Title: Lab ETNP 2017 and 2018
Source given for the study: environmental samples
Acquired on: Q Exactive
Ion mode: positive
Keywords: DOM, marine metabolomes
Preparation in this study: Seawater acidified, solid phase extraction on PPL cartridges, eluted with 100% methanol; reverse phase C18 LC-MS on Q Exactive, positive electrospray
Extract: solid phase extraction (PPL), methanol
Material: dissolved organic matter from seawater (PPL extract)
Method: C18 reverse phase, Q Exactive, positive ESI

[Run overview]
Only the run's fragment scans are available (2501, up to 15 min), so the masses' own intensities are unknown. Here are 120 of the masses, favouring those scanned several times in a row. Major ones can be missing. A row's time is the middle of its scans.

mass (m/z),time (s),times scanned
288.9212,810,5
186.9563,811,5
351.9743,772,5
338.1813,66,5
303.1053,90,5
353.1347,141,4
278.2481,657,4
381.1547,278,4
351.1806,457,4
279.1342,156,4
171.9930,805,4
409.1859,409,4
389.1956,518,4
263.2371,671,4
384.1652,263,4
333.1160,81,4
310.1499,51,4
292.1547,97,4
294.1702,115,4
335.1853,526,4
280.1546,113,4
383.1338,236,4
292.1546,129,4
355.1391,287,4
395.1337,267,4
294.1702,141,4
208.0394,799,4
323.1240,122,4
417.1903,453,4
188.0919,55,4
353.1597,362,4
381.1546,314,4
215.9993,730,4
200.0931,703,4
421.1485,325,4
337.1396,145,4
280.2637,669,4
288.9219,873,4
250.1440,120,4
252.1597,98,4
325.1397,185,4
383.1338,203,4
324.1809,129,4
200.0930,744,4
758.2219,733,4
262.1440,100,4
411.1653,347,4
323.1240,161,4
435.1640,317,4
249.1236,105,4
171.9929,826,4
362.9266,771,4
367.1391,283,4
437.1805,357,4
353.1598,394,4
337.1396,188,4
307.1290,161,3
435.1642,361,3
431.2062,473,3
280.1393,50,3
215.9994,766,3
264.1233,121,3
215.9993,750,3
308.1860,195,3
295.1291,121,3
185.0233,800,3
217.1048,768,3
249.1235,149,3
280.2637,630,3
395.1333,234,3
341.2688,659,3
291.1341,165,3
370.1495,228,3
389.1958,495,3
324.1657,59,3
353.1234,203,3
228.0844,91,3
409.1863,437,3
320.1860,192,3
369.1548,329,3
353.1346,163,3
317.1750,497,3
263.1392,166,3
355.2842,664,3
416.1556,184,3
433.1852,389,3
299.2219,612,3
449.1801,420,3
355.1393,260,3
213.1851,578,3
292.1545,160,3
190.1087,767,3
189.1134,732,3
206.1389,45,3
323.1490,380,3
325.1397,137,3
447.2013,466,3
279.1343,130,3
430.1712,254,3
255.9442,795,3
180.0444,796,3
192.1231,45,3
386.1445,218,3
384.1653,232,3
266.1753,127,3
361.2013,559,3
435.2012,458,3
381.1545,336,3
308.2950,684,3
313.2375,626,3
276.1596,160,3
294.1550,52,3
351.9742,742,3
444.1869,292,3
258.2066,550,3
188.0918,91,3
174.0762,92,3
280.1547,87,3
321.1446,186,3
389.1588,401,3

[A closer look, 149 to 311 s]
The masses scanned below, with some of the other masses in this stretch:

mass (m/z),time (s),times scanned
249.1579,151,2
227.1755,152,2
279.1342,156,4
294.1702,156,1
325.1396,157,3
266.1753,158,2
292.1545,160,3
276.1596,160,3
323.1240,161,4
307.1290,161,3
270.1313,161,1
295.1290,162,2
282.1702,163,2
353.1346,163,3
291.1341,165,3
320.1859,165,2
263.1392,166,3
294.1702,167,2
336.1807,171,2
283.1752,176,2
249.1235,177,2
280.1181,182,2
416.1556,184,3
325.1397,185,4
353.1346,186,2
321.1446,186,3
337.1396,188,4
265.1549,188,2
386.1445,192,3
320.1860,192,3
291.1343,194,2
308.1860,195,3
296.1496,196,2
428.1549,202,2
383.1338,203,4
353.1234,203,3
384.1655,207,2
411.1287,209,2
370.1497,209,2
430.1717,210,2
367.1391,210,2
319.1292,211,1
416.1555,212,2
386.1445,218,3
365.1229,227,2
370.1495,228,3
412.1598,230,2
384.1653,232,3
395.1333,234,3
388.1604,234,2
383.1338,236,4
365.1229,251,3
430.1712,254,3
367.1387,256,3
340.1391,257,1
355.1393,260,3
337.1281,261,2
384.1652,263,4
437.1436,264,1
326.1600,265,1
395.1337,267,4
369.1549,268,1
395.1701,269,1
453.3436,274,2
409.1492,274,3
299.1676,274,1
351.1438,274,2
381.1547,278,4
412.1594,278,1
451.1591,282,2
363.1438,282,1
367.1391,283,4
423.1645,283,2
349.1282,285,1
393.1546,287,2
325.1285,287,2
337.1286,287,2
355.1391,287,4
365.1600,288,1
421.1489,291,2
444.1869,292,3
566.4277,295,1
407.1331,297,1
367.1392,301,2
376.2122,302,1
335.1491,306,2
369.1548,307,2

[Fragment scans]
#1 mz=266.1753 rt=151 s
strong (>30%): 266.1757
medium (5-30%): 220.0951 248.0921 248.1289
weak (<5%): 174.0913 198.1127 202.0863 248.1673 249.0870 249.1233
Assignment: Composition C15H24NO3+; not identified further.

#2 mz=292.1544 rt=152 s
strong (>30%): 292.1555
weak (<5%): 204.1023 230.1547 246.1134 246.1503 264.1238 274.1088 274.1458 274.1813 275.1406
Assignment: Likely formula C16H21NO4 ([M+H]+, ion C16H22NO4+).
Candidates for C16H21NO4 [M+H]+, with the chance of each:
- 4-cyano-4-(3,4-dimethoxyphenyl)-5-methylhexanoic acid, COc1ccc(C(C#N)(CCC(=O)O)C(C)C)cc1OC: 0.18
- CCOC(=O)CCC1=NCCc2cc(OC)c(OC)cc21: 0.04
- not listed: 0.78
Annotated peaks:
- 292.1555 = C16H22NO4+ precursor
- 264.1238 = C14H18NO4+
- 246.1134 = C14H16NO3+
- 230.1547 = C15H20NO+
- 204.1023 = C12H14NO2+

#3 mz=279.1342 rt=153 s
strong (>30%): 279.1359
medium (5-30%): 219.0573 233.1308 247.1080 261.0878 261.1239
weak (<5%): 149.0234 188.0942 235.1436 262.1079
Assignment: Composition C14H19N2O4+; not identified further. This scan alone may not settle the call.
Annotated peaks:
- 279.1359 = C14H19N2O4+ precursor
- 262.1079 = C14H16NO4+
- 261.1239 = C14H17N2O3+
- 247.1080 = C13H15N2O3+
- 235.1436 = C13H19N2O2+
- 188.0942 = C11H12N2O+•
- 149.0234 = C8H5O3+

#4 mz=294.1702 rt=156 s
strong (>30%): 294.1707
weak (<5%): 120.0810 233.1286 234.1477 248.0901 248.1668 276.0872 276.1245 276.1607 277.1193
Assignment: Tentative composition C16H24NO4+.

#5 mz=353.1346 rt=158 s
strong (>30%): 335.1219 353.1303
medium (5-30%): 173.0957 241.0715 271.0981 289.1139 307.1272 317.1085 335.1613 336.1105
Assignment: Tentative composition C16H21N2O7+.

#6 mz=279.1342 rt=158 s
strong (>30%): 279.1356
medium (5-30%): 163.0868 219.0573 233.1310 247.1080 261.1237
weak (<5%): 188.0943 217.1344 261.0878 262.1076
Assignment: Composition C14H19N2O4+; not identified further.
Annotated peaks:
- 279.1356 = C14H19N2O4+ precursor
- 262.1076 = C14H16NO4+
- 261.1237 = C14H17N2O3+
- 247.1080 = C13H15N2O3+
- 217.1344 = C13H17N2O+
- 188.0943 = C11H12N2O+•
- 163.0868 = C9H11N2O+

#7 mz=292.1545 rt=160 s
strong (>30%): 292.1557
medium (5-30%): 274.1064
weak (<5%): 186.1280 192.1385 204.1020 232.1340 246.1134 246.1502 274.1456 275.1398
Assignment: Tentative composition C16H22NO4+.
Candidates for C16H21NO4 [M+H]+, with the chance of each:
- 4-cyano-4-(3,4-dimethoxyphenyl)-5-methylhexanoic acid, COc1ccc(C(C#N)(CCC(=O)O)C(C)C)cc1OC: 0.18
- CCN(CC)c1ccc2c(c1)OC(=O)C(CC(=O)O)C2C: 0.06
- not listed: 0.76
Annotated peaks:
- 292.1557 = C16H22NO4+ precursor
- 246.1134 = C14H16NO3+
- 232.1340 = C14H18NO2+
- 204.1020 = C12H14NO2+
- 192.1385 = C12H18NO+
- 186.1280 = C13H16N+

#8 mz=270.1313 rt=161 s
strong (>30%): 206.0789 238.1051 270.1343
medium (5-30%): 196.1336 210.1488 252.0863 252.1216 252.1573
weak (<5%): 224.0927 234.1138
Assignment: Composition C11H21NNaO5+; not identified further. This ion alone may not settle the call.
Annotated peaks:
- 270.1343 = C11H21NNaO5+ precursor
- 252.1216 = C11H19NNaO4+
- 238.1051 = C10H17NNaO4+
- 196.1336 = C11H18NO2+

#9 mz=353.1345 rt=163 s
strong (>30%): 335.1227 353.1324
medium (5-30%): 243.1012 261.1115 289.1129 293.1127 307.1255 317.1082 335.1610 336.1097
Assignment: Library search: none. No formula scored well. Mass differences fit C2H4O2 to 293.1127.

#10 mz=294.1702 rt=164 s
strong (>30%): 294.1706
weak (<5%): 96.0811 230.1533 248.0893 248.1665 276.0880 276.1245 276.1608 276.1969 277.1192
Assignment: Tentative composition C16H24NO4+.

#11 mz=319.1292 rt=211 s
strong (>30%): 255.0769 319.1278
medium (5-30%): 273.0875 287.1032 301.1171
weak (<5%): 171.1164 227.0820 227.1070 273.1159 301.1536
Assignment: Tentative composition C16H19N2O5+.
Annotated peaks:
- 319.1278 = C16H19N2O5+ precursor
- 287.1032 = C15H15N2O4+
- 273.0875 = C14H13N2O4+
- 255.0769 = C14H11N2O3+

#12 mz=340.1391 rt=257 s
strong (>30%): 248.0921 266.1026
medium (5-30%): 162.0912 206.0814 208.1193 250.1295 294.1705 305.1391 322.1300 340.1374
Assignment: Likely formula C16H21NO7 ([M+H]+, ion C16H22NO7+).
Annotated peaks:
- 340.1374 = C16H22NO7+ precursor
- 266.1026 = C13H16NO5+
- 248.0921 = C13H14NO4+
- 206.0814 = C11H12NO3+
- 162.0912 = C10H12NO+

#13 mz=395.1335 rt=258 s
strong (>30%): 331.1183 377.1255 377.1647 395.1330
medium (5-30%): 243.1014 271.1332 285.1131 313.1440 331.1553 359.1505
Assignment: Likely formula C19H22O9 ([M+H]+, ion C19H23O9+).
Annotated peaks:
- 395.1330 = C19H23O9+ precursor
- 331.1183 = C18H19O6+
- 285.1131 = C17H17O4+
- 271.1332 = C17H19O3+
- 243.1014 = C15H15O3+

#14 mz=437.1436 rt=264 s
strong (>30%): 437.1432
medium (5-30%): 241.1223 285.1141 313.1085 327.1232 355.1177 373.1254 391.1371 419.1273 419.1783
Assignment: Tentative composition C21H25O10+. This scan alone may not settle the call.
Annotated peaks:
- 437.1432 = C21H25O10+ precursor
- 355.1177 = C20H19O6+
- 327.1232 = C19H19O5+
- 241.1223 = C16H17O2+

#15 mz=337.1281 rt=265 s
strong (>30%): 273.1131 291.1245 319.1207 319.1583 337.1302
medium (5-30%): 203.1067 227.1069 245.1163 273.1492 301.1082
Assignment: Tentative composition C17H21O7+.
Annotated peaks:
- 337.1302 = C17H21O7+ precursor
- 301.1082 = C17H17O5+
- 273.1131 = C16H17O4+
- 227.1069 = C15H15O2+
- 203.1067 = C13H15O2+

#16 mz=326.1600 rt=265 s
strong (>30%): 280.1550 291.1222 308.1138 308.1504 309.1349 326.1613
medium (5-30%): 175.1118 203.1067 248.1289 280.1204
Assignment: Composition C16H24NO6+; not identified further.
Annotated peaks:
- 326.1613 = C16H24NO6+ precursor
- 308.1504 = C16H22NO5+
- 291.1222 = C16H19O5+
- 280.1550 = C15H22NO4+
- 248.1289 = C14H18NO3+
- 203.1067 = C13H15O2+
- 175.1118 = C12H15O+

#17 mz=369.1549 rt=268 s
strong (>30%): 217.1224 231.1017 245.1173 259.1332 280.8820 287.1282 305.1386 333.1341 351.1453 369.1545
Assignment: Likely formula C18H24O8 ([M+H]+, ion C18H25O8+).
Annotated peaks:
- 369.1545 = C18H25O8+ precursor
- 351.1453 = C18H23O7+
- 333.1341 = C18H21O6+
- 305.1386 = C17H21O5+
- 287.1282 = C17H19O4+
- 259.1332 = C16H19O3+
- 245.1173 = C15H17O3+
- 231.1017 = C14H15O3+
- 217.1224 = C14H17O2+

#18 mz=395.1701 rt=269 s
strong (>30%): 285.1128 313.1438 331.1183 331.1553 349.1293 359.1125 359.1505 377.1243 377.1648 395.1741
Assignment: Likely formula C20H26O8 ([M+H]+, ion C20H27O8+).
Annotated peaks:
- 395.1741 = C20H27O8+ precursor
- 349.1293 = C18H21O7+
- 331.1553 = C19H23O5+
- 331.1183 = C18H19O6+
- 313.1438 = C19H21O4+
- 285.1128 = C17H17O4+

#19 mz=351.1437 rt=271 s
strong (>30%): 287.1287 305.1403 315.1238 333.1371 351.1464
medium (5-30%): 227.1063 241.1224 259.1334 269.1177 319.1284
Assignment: Likely formula C18H22O7 ([M+H]+, ion C18H23O7+).
Annotated peaks:
- 351.1464 = C18H23O7+ precursor
- 315.1238 = C18H19O5+
- 287.1287 = C17H19O4+
- 269.1177 = C17H17O3+
- 259.1334 = C16H19O3+
- 241.1224 = C16H17O2+
- 227.1063 = C15H15O2+

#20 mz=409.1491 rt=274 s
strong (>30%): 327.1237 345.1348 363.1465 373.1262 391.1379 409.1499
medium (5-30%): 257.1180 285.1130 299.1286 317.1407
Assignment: Composition C20H25O9+; not identified further.
Annotated peaks:
- 409.1499 = C20H25O9+ precursor
- 327.1237 = C19H19O5+
- 299.1286 = C18H19O4+
- 285.1130 = C17H17O4+
- 257.1180 = C16H17O3+

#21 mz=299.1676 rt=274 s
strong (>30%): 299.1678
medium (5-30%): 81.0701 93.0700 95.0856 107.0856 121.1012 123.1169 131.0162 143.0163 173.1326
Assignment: Tentative composition C16H27O3S+. This scan alone may not settle the call.
Annotated peaks:
- 299.1678 = C16H27O3S+ precursor
- 173.1326 = C13H17+
- 143.0163 = C6H7O2S+
- 131.0162 = C5H7O2S+
- 123.1169 = C9H15+
- 121.1012 = C9H13+
- 107.0856 = C8H11+
- 95.0856 = C7H11+
- 93.0700 = C7H9+
- 81.0701 = C6H9+

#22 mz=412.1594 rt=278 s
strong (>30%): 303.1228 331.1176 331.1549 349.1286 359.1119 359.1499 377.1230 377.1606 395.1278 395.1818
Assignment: Likely formula C19H22O9 ([M+NH4]+, ion C19H26NO9+).
Annotated peaks:
- 377.1230 = C19H21O8+
- 359.1119 = C19H19O7+
- 349.1286 = C18H21O7+
- 331.1176 = C18H19O6+
- 303.1228 = C17H19O5+

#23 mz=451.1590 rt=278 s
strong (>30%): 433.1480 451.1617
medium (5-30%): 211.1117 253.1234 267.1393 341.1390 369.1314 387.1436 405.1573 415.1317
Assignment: Likely formula C22H26O10 ([M+H]+, ion C22H27O10+).
Annotated peaks:
- 451.1617 = C22H27O10+ precursor
- 387.1436 = C21H23O7+
- 341.1390 = C20H21O5+
- 253.1234 = C17H17O2+
- 211.1117 = C15H15O+

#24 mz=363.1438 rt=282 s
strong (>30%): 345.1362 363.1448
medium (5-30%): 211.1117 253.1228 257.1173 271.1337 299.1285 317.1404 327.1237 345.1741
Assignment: Composition C19H23O7+; not identified further. May be an in-source fragment.
Annotated peaks:
- 363.1448 = C19H23O7+ precursor
- 327.1237 = C19H19O5+
- 299.1285 = C18H19O4+
- 271.1337 = C17H19O3+
- 257.1173 = C16H17O3+
- 253.1228 = C17H17O2+
- 211.1117 = C15H15O+

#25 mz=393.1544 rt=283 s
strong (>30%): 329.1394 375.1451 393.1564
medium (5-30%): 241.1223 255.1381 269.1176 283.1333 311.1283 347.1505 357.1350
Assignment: Likely formula C20H24O8 ([M+H]+, ion C20H25O8+).
Annotated peaks:
- 393.1564 = C20H25O8+ precursor
- 375.1451 = C20H23O7+
- 329.1394 = C19H21O5+
- 311.1283 = C19H19O4+
- 283.1333 = C18H19O3+
- 269.1176 = C17H17O3+
- 255.1381 = C17H19O2+
- 241.1223 = C16H17O2+

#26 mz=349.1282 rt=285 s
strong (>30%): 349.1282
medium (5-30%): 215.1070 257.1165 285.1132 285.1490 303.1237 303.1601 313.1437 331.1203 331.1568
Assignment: Likely formula C18H20O7 ([M+H]+, ion C18H21O7+).
Annotated peaks:
- 349.1282 = C18H21O7+ precursor
- 303.1237 = C17H19O5+
- 285.1132 = C17H17O4+
- 215.1070 = C14H15O2+

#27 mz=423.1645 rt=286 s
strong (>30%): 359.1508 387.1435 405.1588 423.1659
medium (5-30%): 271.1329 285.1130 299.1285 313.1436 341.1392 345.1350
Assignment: Tentative composition C21H27O9+.
Annotated peaks:
- 423.1659 = C21H27O9+ precursor
- 387.1435 = C21H23O7+
- 341.1392 = C20H21O5+
- 313.1436 = C19H21O4+
- 299.1285 = C18H19O4+
- 285.1130 = C17H17O4+
- 271.1329 = C17H19O3+

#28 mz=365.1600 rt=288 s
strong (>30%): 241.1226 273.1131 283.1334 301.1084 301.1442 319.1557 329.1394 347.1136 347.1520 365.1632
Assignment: Likely formula C19H24O7 ([M+H]+, ion C19H25O7+).
Annotated peaks:
- 365.1632 = C19H25O7+ precursor
- 329.1394 = C19H21O5+
- 301.1442 = C18H21O4+
- 283.1334 = C18H19O3+
- 273.1131 = C16H17O4+
- 241.1226 = C16H17O2+

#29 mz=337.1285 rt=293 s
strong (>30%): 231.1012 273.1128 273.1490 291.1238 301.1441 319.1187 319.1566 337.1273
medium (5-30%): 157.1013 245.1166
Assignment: Composition C17H21O7+; not identified further.
Annotated peaks:
- 337.1273 = C17H21O7+ precursor
- 319.1187 = C17H19O6+
- 291.1238 = C16H19O5+
- 273.1128 = C16H17O4+
- 245.1166 = C15H17O3+
- 231.1012 = C14H15O3+
- 157.1013 = C12H13+

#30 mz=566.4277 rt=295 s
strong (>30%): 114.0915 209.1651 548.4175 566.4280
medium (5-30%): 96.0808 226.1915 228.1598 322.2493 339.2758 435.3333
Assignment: Tentatively O=C1CCCCCNC(=O)CCCCCNC(=O)CCCCCNC(=O)CCCCCNC(=O)CCCCCN1 (C30H55N5O5, [M+H]+).
Candidates for C30H55N5O5 [M+H]+, with the chance of each:
- O=C1CCCCCNC(=O)CCCCCNC(=O)CCCCCNC(=O)CCCCCNC(=O)CCCCCN1: 0.58
- not listed: 0.42
Annotated peaks:
- 566.4280 = C30H56N5O5+ precursor
- 548.4175 = C30H54N5O4+
- 435.3333 = C24H43N4O3+
- 339.2758 = C18H35N4O2+
- 322.2493 = C18H32N3O2+
- 228.1598 = C12H22NO3+
- 226.1915 = C12H24N3O+
- 209.1651 = C12H21N2O+
- 114.0915 = C6H12NO+
- 96.0808 = C6H10N+

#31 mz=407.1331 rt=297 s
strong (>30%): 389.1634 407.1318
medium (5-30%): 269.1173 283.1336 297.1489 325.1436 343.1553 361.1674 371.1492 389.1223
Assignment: Tentative composition C20H23O9+. May be an in-source fragment.
Annotated peaks:
- 407.1318 = C20H23O9+ precursor
- 283.1336 = C18H19O3+
- 269.1173 = C17H17O3+

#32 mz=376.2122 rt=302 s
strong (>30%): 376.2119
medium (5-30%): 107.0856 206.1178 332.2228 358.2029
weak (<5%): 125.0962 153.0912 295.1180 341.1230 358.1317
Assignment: Likely formula C21H29NO5 ([M+H]+, ion C21H30NO5+). This scan alone may not settle the call.
Annotated peaks:
- 376.2119 = C21H30NO5+ precursor
- 332.2228 = C20H30NO3+
- 206.1178 = C12H16NO2+
- 153.0912 = C9H13O2+
- 125.0962 = C8H13O+
- 107.0856 = C8H11+

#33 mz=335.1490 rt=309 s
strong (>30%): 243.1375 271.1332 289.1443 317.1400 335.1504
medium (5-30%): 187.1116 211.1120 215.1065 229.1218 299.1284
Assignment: Likely formula C18H22O6 ([M+H]+, ion C18H23O6+).
Annotated peaks:
- 335.1504 = C18H23O6+ precursor
- 299.1284 = C18H19O4+
- 289.1443 = C17H21O4+
- 271.1332 = C17H19O3+
- 243.1375 = C16H19O2+
- 229.1218 = C15H17O2+
- 215.1065 = C14H15O2+
- 211.1120 = C15H15O+
- 187.1116 = C13H15O+

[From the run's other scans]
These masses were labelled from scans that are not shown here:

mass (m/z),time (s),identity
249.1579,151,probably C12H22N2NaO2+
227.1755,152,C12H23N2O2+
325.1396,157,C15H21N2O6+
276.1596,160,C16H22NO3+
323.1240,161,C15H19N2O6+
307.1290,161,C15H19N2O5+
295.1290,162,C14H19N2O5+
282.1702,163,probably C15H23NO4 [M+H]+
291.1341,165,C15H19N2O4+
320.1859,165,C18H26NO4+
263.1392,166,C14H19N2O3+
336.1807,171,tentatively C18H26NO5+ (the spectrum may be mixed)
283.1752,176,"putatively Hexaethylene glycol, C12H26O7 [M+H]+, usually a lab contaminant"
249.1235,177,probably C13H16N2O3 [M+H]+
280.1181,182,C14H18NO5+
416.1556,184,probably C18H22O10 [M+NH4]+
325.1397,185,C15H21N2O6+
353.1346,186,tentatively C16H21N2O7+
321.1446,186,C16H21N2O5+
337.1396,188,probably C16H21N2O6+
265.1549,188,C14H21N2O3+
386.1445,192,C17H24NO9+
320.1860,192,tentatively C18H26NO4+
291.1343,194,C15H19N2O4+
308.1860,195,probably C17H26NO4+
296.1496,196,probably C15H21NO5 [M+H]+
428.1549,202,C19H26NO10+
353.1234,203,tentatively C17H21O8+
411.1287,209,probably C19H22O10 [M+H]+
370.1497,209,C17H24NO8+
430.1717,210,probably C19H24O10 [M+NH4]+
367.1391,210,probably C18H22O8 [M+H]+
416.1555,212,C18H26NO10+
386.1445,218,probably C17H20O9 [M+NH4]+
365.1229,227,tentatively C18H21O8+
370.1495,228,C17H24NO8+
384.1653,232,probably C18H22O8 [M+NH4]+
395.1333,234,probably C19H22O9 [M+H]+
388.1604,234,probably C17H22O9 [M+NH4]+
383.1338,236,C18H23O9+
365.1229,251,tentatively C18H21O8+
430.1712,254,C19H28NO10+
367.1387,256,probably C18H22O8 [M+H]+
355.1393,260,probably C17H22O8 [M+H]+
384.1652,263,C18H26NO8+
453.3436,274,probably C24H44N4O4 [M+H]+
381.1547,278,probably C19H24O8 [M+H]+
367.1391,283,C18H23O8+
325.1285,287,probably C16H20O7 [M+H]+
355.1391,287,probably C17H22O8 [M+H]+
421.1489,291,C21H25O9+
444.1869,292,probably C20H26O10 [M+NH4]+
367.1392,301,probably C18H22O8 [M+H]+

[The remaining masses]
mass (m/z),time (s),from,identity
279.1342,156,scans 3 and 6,probably C14H19N2O4+
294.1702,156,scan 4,tentatively C16H24NO4+
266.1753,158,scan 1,probably C15H24NO3+
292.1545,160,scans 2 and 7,probably C16H21NO4 [M+H]+
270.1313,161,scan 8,probably C11H21NNaO5+
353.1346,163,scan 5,tentatively C16H21N2O7+
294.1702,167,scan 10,tentatively C16H24NO4+
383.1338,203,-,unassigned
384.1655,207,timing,probably [M+NH4]+ of the molecule that gives 367.1391 (C18H22O8)
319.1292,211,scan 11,tentatively C16H19N2O5+
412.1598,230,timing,probably [M+NH4]+ of the molecule that gives 395.1333 (C19H22O9)
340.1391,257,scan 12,probably C16H21NO7 [M+H]+
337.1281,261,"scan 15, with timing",probably [M+H-H2O]+ of the molecule that gives 355.1393 (C17H22O8)
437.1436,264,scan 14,tentatively C21H25O10+
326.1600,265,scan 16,C16H24NO6+
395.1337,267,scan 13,probably C19H22O9 [M+H]+
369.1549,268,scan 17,probably C18H24O8 [M+H]+
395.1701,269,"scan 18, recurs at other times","probably C20H26O8 [M+H]+ (perhaps background, or a peak's tail)"
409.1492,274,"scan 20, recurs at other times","C20H25O9+ (perhaps background, or a peak's tail)"
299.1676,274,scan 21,tentatively C16H27O3S+
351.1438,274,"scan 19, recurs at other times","probably C18H22O7 [M+H]+ (perhaps background, or a peak's tail)"
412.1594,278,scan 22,probably C19H22O9 [M+NH4]+
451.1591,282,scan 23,probably C22H26O10 [M+H]+
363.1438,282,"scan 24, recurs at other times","C19H23O7+ (perhaps background, or a peak's tail)"
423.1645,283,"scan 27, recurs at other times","tentatively C21H27O9+ (perhaps background, or a peak's tail)"
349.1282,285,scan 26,probably C18H20O7 [M+H]+
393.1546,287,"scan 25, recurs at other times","probably C20H24O8 [M+H]+ (perhaps background, or a peak's tail)"
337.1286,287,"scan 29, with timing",probably [M+H-H2O]+ of the molecule that gives 355.1391 (C17H22O8)
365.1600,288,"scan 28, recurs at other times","probably C19H24O7 [M+H]+ (perhaps background, or a peak's tail)"
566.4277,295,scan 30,"tentatively O=C1CCCCCNC(=O)CCCCCNC(=O)CCCCCNC(=O)CCCCCNC(=O)CCCCCN1, C30H55N5O5 [M+H]+, usually a lab contaminant"
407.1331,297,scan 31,tentatively C20H23O9+
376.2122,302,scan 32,probably C21H29NO5 [M+H]+
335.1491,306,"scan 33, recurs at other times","probably C18H22O6 [M+H]+ (perhaps background, or a peak's tail)"
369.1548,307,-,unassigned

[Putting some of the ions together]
- At 210 s, 2 masses probably come from one molecule, C18H22O8: 367.1391 [M+H]+ and 384.1655 [M+NH4]+.
- At 234 s, 2 masses probably come from one molecule, C19H22O9: 395.1333 [M+H]+ and 412.1598 [M+NH4]+.
- At 260 s, 2 masses probably come from one molecule, C17H22O8: 355.1393 [M+H]+ and 337.1281 [M+H-H2O]+.
- At 287 s, 2 masses probably come from one molecule, C17H22O8: 355.1391 [M+H]+ and 337.1286 [M+H-H2O]+.